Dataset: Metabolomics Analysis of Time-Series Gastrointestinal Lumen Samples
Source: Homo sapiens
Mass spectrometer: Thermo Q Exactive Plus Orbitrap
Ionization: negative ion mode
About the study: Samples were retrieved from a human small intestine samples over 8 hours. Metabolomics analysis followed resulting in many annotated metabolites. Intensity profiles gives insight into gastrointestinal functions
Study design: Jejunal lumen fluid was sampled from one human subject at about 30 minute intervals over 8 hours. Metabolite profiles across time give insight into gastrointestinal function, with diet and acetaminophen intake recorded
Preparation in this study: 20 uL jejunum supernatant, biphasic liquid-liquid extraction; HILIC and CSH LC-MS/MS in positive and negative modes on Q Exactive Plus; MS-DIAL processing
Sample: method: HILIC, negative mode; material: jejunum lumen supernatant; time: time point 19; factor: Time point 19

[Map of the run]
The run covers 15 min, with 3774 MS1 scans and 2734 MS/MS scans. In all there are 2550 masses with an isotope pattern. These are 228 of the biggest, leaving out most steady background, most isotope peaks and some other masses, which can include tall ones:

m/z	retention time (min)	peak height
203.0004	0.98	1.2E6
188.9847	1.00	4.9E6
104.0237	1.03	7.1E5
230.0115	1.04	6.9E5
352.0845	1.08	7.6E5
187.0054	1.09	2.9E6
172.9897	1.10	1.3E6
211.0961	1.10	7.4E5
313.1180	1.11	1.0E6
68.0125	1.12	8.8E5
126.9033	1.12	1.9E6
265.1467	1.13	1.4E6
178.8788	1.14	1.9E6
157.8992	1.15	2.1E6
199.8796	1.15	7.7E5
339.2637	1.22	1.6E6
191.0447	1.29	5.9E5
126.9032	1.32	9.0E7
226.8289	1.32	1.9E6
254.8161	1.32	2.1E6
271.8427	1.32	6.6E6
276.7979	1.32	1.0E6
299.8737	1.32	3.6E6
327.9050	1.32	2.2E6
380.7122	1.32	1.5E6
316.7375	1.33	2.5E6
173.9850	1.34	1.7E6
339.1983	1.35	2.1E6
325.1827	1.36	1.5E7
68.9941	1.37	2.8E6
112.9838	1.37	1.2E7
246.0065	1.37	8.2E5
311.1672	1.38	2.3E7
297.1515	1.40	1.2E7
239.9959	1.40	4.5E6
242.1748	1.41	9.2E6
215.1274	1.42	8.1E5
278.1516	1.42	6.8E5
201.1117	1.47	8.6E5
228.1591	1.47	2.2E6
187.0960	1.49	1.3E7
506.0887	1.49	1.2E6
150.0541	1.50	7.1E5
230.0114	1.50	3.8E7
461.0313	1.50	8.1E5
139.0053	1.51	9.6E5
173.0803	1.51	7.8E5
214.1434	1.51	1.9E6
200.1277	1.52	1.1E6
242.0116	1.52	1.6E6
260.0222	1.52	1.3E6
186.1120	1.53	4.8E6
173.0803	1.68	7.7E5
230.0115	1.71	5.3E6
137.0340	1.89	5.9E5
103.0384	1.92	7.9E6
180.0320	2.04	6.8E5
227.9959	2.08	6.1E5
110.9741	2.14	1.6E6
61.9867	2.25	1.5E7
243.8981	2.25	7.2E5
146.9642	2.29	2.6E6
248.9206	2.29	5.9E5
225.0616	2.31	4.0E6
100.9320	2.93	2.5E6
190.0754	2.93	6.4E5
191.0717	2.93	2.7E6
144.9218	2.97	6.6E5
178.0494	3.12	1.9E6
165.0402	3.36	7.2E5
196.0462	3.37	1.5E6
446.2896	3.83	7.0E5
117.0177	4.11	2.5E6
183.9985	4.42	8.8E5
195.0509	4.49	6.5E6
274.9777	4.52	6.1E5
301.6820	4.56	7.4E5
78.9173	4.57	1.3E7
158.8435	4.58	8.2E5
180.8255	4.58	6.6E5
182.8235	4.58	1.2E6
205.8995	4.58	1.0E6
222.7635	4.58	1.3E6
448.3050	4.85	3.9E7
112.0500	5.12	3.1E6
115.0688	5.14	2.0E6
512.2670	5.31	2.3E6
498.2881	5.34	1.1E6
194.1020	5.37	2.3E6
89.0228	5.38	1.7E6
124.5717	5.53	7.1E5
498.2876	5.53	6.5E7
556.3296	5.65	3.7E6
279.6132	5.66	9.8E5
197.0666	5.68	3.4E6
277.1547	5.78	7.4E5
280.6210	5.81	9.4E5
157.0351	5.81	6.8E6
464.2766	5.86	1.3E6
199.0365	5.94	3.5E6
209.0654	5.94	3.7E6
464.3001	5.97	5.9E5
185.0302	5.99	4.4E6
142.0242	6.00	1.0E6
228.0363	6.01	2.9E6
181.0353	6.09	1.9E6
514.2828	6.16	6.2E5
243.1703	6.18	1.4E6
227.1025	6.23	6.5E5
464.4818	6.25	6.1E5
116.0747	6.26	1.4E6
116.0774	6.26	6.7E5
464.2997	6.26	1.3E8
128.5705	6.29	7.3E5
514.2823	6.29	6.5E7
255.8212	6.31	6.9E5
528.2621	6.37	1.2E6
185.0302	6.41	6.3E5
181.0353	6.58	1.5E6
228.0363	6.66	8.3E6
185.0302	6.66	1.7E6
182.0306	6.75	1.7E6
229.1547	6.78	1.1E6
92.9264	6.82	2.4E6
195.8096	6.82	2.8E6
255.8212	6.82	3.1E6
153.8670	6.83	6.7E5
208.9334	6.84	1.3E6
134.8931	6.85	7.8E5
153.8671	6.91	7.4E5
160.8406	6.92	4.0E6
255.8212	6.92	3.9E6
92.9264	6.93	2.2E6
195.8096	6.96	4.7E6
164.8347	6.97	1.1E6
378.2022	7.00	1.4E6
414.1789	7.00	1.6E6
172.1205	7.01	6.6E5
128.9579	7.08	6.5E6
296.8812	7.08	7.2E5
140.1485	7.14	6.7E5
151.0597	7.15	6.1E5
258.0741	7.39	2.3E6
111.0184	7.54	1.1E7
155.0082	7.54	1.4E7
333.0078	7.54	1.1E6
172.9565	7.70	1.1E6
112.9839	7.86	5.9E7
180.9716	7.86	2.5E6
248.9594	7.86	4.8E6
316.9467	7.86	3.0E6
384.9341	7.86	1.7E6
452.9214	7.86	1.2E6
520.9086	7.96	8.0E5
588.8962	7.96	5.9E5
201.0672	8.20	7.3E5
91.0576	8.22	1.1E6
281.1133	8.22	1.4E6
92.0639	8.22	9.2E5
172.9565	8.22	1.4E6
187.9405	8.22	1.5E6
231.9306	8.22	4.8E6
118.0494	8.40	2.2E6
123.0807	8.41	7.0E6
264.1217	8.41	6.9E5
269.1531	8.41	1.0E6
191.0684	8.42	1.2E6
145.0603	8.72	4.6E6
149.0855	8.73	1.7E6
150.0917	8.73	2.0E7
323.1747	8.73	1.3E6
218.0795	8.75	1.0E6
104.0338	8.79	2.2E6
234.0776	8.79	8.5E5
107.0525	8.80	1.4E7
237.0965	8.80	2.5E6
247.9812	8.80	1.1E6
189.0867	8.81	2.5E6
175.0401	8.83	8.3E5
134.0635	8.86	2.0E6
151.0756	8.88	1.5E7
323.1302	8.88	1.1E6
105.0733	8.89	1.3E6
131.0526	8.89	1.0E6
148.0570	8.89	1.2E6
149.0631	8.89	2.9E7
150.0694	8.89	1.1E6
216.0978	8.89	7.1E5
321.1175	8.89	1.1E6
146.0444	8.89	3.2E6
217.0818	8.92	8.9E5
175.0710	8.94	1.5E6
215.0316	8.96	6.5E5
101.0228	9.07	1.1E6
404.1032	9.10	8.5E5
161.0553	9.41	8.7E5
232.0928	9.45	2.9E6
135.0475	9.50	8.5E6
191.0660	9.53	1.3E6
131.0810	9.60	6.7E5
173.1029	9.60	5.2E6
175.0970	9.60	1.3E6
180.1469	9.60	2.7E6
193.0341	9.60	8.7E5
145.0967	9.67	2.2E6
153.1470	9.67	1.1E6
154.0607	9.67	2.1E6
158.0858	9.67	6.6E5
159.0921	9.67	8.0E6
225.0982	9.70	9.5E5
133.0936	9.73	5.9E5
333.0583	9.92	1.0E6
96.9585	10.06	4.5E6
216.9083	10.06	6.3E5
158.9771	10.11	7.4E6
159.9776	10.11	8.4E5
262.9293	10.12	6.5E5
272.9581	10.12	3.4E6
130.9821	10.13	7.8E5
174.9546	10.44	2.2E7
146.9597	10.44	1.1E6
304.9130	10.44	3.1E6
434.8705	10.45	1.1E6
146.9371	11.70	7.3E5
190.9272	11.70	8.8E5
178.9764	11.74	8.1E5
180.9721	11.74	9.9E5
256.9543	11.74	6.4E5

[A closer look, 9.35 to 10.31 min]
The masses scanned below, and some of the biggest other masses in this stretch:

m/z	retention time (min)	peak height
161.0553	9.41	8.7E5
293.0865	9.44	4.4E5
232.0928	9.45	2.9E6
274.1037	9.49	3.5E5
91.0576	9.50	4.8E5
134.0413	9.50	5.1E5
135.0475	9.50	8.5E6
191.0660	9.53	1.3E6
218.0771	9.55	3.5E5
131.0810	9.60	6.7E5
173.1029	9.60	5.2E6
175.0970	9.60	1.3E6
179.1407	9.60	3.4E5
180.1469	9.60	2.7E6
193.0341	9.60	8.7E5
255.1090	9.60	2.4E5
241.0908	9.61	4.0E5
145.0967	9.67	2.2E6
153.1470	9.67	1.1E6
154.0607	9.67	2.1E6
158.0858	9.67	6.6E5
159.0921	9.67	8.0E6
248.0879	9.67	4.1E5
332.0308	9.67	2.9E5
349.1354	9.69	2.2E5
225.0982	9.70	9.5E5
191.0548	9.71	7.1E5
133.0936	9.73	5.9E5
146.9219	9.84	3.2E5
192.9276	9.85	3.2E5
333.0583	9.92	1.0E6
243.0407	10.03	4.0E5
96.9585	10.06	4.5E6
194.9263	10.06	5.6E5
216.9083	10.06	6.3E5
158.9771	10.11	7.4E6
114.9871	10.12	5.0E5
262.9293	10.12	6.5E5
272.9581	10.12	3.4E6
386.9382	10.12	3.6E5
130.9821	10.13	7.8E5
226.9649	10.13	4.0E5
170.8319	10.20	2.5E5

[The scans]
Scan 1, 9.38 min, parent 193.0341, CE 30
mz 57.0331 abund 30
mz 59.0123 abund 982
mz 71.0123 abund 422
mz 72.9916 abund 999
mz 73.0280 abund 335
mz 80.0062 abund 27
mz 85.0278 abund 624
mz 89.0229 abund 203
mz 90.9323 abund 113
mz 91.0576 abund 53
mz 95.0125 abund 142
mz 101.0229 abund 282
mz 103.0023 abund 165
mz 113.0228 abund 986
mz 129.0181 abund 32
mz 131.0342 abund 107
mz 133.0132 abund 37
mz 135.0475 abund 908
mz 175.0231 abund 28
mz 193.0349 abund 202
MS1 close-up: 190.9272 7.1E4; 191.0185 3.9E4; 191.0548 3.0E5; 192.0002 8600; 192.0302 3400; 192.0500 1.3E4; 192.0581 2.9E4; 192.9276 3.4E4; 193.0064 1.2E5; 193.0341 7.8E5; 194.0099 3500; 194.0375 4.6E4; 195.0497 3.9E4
Tentatively 2,3,4,5-tetrahydroxy-6-oxohexanoic acid, O=CC(O)C(O)C(O)C(O)C(=O)O or a related isomer (C6H10O7, [M-H]-). Class: Organooxygen compounds.
Assigned peaks: m/z 59.0123 C2H3O2- | m/z 71.0123 C3H3O2- | m/z 72.9916 C2HO3- | m/z 73.0280 C3H5O2- | m/z 85.0278 C4H5O2- | m/z 89.0229 C3H5O3- | m/z 95.0125 C5H3O2- | m/z 101.0229 C4H5O3- (loss of C2H4O4) | m/z 103.0023 C3H3O4- (loss of C3H6O3) | m/z 113.0228 C5H5O3- (loss of CH4O4) | m/z 131.0342 C5H7O4- (loss of CH2O3) | m/z 193.0349 precursor

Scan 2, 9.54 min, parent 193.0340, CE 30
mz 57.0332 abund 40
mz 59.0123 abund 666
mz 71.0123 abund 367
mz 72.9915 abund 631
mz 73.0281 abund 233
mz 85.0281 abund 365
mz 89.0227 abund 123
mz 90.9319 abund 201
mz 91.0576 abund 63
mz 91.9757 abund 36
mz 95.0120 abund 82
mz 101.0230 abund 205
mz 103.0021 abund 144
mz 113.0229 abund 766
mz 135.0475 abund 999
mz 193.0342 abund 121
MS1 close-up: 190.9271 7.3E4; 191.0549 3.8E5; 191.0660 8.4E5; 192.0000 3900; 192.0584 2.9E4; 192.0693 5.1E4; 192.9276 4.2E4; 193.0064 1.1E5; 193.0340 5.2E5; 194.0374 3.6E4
Tentatively 2,3,4,5-tetrahydroxy-6-oxohexanoic acid, O=CC(O)C(O)C(O)C(O)C(=O)O or a related isomer (C6H10O7, [M-H]-). Class: Organooxygen compounds.
Assigned peaks: m/z 57.0332 C3H5O- | m/z 59.0123 C2H3O2- | m/z 71.0123 C3H3O2- | m/z 72.9915 C2HO3- | m/z 73.0281 C3H5O2- | m/z 85.0281 C4H5O2- | m/z 89.0227 C3H5O3- | m/z 95.0120 C5H3O2- | m/z 101.0230 C4H5O3- (loss of C2H4O4) | m/z 103.0021 C3H3O4- (loss of C3H6O3) | m/z 113.0229 C5H5O3- (loss of CH4O4) | m/z 193.0342 precursor

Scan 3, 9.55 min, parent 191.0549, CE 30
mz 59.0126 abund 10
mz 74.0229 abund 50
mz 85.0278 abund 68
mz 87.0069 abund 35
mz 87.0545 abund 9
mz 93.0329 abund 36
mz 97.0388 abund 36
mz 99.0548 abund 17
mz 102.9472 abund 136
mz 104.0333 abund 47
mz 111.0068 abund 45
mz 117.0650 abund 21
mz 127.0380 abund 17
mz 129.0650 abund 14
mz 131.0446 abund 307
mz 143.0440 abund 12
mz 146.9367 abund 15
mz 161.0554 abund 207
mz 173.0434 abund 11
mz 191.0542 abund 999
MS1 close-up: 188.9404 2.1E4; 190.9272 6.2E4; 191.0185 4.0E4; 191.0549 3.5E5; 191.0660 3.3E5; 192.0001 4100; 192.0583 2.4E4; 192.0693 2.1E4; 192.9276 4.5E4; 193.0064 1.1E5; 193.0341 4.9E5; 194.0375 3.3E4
Composition C7H11O6-; not identified further. Possibly formed in the source. The spectrum may be mixed.

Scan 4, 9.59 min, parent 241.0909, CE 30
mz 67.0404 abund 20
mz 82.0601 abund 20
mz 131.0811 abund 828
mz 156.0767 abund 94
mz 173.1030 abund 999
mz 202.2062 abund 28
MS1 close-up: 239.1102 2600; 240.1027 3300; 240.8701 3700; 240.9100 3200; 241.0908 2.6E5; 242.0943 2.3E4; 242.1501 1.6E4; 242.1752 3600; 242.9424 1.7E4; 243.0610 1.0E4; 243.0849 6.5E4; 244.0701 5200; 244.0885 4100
[M-H]- of C9H14N4O4; probably Histidylserine, NC(Cc1c[nH]cn1)C(=O)NC(CO)C(=O)O or a near isomer. Class: Carboxylic acids and derivatives. This scan alone may not settle the call.
Possible structures for C9H14N4O4 [M-H]- (probability): Histidylserine, NC(Cc1c[nH]cn1)C(=O)NC(CO)C(=O)O (0.46) | none of these (0.54)
Assigned peaks: m/z 131.0811 C5H11N2O2- | m/z 156.0767 C6H10N3O2- (loss of C3H3NO2)

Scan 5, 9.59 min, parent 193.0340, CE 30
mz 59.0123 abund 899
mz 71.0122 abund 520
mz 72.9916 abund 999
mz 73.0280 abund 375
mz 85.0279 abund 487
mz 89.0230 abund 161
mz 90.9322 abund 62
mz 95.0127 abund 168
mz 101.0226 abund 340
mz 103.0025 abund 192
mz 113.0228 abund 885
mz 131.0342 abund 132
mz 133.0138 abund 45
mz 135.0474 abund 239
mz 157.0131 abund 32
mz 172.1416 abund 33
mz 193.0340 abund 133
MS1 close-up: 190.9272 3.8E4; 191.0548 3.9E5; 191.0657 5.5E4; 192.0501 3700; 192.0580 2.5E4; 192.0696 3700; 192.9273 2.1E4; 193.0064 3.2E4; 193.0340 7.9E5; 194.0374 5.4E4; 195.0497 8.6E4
Tentatively 2,3,4,5-tetrahydroxy-6-oxohexanoic acid, O=CC(O)C(O)C(O)C(O)C(=O)O or a related isomer (C6H10O7, [M-H]-). Class: Organooxygen compounds.
Assigned peaks: m/z 59.0123 C2H3O2- | m/z 71.0122 C3H3O2- | m/z 72.9916 C2HO3- | m/z 73.0280 C3H5O2- | m/z 85.0279 C4H5O2- | m/z 89.0230 C3H5O3- | m/z 95.0127 C5H3O2- | m/z 101.0226 C4H5O3- (loss of C2H4O4) | m/z 103.0025 C3H3O4- (loss of C3H6O3) | m/z 113.0228 C5H5O3- (loss of CH4O4) | m/z 131.0342 C5H7O4- (loss of CH2O3) | m/z 133.0138 C4H5O5- (loss of C2H4O2) | m/z 193.0340 precursor

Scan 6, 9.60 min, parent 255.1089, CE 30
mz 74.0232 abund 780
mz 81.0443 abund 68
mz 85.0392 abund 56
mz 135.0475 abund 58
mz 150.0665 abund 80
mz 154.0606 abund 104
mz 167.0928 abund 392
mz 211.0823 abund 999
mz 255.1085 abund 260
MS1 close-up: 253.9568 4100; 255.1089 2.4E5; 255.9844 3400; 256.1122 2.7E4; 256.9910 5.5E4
Tentatively Histidylthreonine, CC(O)C(NC(=O)C(N)Cc1c[nH]cn1)C(=O)O or a related isomer (C10H16N4O4, [M-H]-). Class: Carboxylic acids and derivatives.
Assigned peaks: m/z 74.0232 C2H4NO2- | m/z 81.0443 C4H5N2- | m/z 85.0392 C3H5N2O- | m/z 150.0665 C7H8N3O- | m/z 154.0606 C6H8N3O2- | m/z 167.0928 C7H11N4O- (loss of C3H4O3) | m/z 211.0823 C8H11N4O3- (loss of C2H4O) | m/z 255.1085 precursor

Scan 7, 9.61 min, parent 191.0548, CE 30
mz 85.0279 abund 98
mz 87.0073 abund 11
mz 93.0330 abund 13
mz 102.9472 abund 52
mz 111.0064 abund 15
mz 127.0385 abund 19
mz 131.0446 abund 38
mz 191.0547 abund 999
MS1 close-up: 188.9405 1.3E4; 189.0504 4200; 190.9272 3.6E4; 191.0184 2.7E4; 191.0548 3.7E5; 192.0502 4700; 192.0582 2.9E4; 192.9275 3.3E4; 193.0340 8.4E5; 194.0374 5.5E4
Likely Quinic acid, O=C(O)C1(O)CC(O)C(O)C(O)C1 (C7H12O6, [M-H]-).
Possible structures for C7H12O6 [M-H]- (probability): Quinic acid, O=C(O)C1(O)CC(O)C(O)C(O)C1 (0.71) | none of these (0.29)
Assigned peaks: m/z 85.0279 C4H5O2- | m/z 87.0073 C3H3O3- | m/z 93.0330 C6H5O- | m/z 111.0064 C5H3O3- | m/z 127.0385 C6H7O3- (loss of CH2O2 + H2O) | m/z 191.0547 precursor

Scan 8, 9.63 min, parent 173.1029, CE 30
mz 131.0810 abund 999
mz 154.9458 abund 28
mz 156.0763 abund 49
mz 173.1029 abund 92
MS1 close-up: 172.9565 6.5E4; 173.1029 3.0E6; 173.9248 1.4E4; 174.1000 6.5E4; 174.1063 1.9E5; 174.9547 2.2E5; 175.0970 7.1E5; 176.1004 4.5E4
[M-H]- of C6H14N4O2: Arginine, NC(N)=NCCCC(N)C(=O)O. Class: Carboxylic acids and derivatives.
Possible structures for C6H14N4O2 [M-H]- (probability): Arginine, NC(N)=NCCCC(N)C(=O)O (0.92) | none of these (0.08)
Assigned peaks: m/z 131.0810 C5H11N2O2- (loss of CH2N2) | m/z 156.0763 C6H10N3O2- (loss of NH3) | m/z 173.1029 precursor

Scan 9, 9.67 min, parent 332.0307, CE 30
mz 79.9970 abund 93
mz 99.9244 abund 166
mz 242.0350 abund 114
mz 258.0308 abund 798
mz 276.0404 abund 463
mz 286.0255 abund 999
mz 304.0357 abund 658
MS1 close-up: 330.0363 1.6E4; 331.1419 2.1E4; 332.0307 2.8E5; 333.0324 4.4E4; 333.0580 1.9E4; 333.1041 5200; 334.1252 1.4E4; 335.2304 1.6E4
Neutral losses: CO to 304.0357, CH2O2 to 286.0255, C2H2O3 to 258.0308. Tentative formulas, best first: C15H11NO6P- 0.41; C14H10N3O5S- 0.31. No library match.

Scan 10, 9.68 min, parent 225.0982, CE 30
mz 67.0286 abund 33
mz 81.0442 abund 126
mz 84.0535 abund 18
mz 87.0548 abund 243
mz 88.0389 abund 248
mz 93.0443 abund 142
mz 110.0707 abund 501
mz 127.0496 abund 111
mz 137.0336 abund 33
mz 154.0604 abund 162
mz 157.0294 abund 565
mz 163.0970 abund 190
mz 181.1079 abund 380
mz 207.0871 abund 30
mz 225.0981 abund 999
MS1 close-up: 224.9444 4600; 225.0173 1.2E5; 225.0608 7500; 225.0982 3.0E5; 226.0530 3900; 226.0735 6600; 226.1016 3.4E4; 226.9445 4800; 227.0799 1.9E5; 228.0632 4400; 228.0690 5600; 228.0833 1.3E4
Likely formula C9H14N4O3 ([M-H]-, ion C9H13N4O3-). Class: Carboxylic acids and derivatives.
Possible structures for C9H14N4O3 [M-H]- (probability): Alanylhistidine, CC(N)C(=O)NC(Cc1cnc[nH]1)C(=O)O (0.42) | Carnosine, NCCC(=O)NC(Cc1cnc[nH]1)C(=O)O (0.34) | none of these (0.24)
Assigned peaks: m/z 67.0286 C3H3N2- | m/z 81.0442 C4H5N2- | m/z 87.0548 C3H7N2O- | m/z 88.0389 C3H6NO2- | m/z 93.0443 C5H5N2- | m/z 110.0707 C5H8N3- | m/z 127.0496 C5H7N2O2- (loss of C4H6N2O) | m/z 137.0336 C6H5N2O2- (loss of C3H8N2O) | m/z 154.0604 C6H8N3O2- (loss of C3H5NO) | m/z 163.0970 C8H11N4- (loss of CH2O3) | m/z 181.1079 C8H13N4O- (loss of CO2) | m/z 207.0871 C9H11N4O2- (loss of H2O) | m/z 225.0981 precursor

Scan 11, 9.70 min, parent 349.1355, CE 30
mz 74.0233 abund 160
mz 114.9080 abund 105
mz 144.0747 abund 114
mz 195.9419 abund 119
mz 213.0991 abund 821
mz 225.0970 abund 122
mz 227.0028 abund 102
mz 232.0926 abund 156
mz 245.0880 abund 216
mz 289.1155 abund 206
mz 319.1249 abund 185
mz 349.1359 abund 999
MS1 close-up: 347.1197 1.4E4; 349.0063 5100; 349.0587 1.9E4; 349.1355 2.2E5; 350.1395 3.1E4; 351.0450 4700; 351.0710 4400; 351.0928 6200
Best ion formula, uncertain: C12H21N4O8-. Another ion of the same compound would help confirm this.
Assigned peaks: m/z 74.0233 C2H4NO2- | m/z 144.0747 C5H10N3O2- | m/z 232.0926 C8H14N3O5- | m/z 245.0880 C8H13N4O5- | m/z 289.1155 C10H17N4O6- (loss of C2H4O2) | m/z 319.1249 C11H19N4O7- (loss of CH2O) | m/z 349.1359 precursor

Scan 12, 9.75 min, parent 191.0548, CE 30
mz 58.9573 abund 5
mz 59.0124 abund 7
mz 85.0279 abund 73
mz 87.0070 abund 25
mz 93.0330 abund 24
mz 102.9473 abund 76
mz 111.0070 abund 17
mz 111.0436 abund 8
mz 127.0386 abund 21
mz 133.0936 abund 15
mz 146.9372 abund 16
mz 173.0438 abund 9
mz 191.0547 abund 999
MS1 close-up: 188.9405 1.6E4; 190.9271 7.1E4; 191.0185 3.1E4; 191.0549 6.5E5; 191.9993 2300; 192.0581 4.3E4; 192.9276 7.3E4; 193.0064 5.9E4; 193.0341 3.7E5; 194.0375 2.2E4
Composition C7H11O6-; not identified further. Class: Organooxygen compounds.
Assigned peaks: m/z 59.0124 C2H3O2- | m/z 85.0279 C4H5O2- | m/z 87.0070 C3H3O3- | m/z 93.0330 C6H5O- | m/z 111.0070 C5H3O3- | m/z 111.0436 C6H7O2- (loss of CH4O4) | m/z 127.0386 C6H7O3- (loss of CH2O2 + H2O) | m/z 173.0438 C7H9O5- (loss of H2O) | m/z 191.0547 precursor

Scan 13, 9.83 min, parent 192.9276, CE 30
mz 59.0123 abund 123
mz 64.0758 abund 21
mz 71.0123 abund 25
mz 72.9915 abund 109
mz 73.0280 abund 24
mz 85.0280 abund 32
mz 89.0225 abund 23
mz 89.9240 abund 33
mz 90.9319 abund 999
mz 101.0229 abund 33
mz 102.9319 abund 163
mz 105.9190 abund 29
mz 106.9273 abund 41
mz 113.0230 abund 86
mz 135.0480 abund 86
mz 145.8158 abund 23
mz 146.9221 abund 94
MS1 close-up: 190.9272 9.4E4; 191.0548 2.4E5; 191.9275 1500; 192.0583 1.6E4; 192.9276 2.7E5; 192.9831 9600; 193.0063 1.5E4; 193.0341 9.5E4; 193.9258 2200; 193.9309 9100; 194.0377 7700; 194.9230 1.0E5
Formula: undetermined. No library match.

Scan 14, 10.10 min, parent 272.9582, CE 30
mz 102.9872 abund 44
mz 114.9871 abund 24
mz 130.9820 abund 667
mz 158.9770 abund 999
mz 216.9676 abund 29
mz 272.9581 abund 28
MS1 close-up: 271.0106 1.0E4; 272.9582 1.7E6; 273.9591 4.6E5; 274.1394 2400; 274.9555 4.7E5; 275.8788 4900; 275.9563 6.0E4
Reads as inorganic or metal-containing ion.

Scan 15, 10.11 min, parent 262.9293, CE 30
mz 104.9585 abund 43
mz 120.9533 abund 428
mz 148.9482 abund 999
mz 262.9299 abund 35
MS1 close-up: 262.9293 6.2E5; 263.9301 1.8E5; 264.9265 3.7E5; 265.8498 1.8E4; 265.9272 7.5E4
Reads as inorganic or metal-containing ion.

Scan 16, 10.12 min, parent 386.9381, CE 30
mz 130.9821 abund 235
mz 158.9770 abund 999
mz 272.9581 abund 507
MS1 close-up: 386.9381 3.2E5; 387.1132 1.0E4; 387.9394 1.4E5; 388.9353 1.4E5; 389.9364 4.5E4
Reads as inorganic or metal-containing ion.

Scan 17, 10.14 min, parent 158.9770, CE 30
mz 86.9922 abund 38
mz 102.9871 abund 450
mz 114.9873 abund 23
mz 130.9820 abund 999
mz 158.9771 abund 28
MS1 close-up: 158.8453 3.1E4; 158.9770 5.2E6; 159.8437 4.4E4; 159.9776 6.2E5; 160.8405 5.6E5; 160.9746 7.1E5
Likely magnesium adduct ion: MgC3H3O6-.

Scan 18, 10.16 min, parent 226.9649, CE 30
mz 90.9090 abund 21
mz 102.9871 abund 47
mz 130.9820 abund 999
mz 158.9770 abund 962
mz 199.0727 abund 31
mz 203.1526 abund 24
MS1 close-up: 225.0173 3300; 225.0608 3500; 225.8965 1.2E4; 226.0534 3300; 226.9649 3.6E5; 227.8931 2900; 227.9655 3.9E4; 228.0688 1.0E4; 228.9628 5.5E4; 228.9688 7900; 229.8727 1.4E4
Reads as inorganic or metal-containing ion. This scan alone may not settle the call.

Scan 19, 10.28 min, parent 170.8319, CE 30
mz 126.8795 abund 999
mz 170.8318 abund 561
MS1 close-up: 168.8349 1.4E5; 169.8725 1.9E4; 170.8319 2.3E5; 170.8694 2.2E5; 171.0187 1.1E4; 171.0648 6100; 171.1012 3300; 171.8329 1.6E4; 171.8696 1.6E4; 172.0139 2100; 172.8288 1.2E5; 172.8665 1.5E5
Reads as inorganic or metal-containing ion. The spectrum may be mixed.

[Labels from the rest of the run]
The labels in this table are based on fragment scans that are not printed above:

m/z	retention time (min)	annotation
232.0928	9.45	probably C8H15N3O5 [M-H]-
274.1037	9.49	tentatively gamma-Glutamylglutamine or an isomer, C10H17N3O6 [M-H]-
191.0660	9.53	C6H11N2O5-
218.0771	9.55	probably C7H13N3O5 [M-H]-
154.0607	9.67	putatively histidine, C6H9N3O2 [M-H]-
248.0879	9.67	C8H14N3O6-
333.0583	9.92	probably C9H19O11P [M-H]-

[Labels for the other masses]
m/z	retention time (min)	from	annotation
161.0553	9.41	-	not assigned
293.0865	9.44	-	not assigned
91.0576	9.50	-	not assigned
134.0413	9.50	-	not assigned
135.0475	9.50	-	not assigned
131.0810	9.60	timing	probably an in-source fragment of the molecule that gives 173.1029 (Arginine)
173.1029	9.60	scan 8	Arginine, C6H14N4O2 [M-H]-
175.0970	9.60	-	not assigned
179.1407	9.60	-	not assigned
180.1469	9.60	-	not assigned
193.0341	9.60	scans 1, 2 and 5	tentatively 2,3,4,5-tetrahydroxy-6-oxohexanoic acid or an isomer, C6H10O7 [M-H]-
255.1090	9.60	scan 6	tentatively Histidylthreonine or an isomer, C10H16N4O4 [M-H]-
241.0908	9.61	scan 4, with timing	likely Histidylserine or an isomer, C9H14N4O4 [M-H]-, though it may just be [M-H+HCOONa]- of the molecule that gives 173.1029 (Arginine)
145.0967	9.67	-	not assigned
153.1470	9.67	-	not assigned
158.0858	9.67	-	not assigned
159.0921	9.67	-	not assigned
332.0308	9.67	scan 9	not assigned
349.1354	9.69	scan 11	tentatively C12H21N4O8-
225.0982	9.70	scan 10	probably C9H14N4O3 [M-H]-
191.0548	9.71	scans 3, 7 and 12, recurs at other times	likely Quinic acid, C7H12O6 [M-H]- (perhaps background, or a peak's tail)
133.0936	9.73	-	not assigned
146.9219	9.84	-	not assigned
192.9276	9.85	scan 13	not assigned
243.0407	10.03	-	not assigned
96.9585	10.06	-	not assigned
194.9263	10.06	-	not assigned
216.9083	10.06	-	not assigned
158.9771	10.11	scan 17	probably a magnesium adduct ion
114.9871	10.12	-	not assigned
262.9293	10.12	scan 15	probably an inorganic or metal-containing ion
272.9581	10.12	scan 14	probably an inorganic or metal-containing ion
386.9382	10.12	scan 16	probably an inorganic or metal-containing ion
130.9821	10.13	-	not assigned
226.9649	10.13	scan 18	probably an inorganic or metal-containing ion
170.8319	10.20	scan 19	probably an inorganic or metal-containing ion

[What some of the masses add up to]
- At 9.60 min, 2 masses probably come from one molecule, Arginine (C6H14N4O2): 173.1029 [M-H]- and 131.0810 fragment.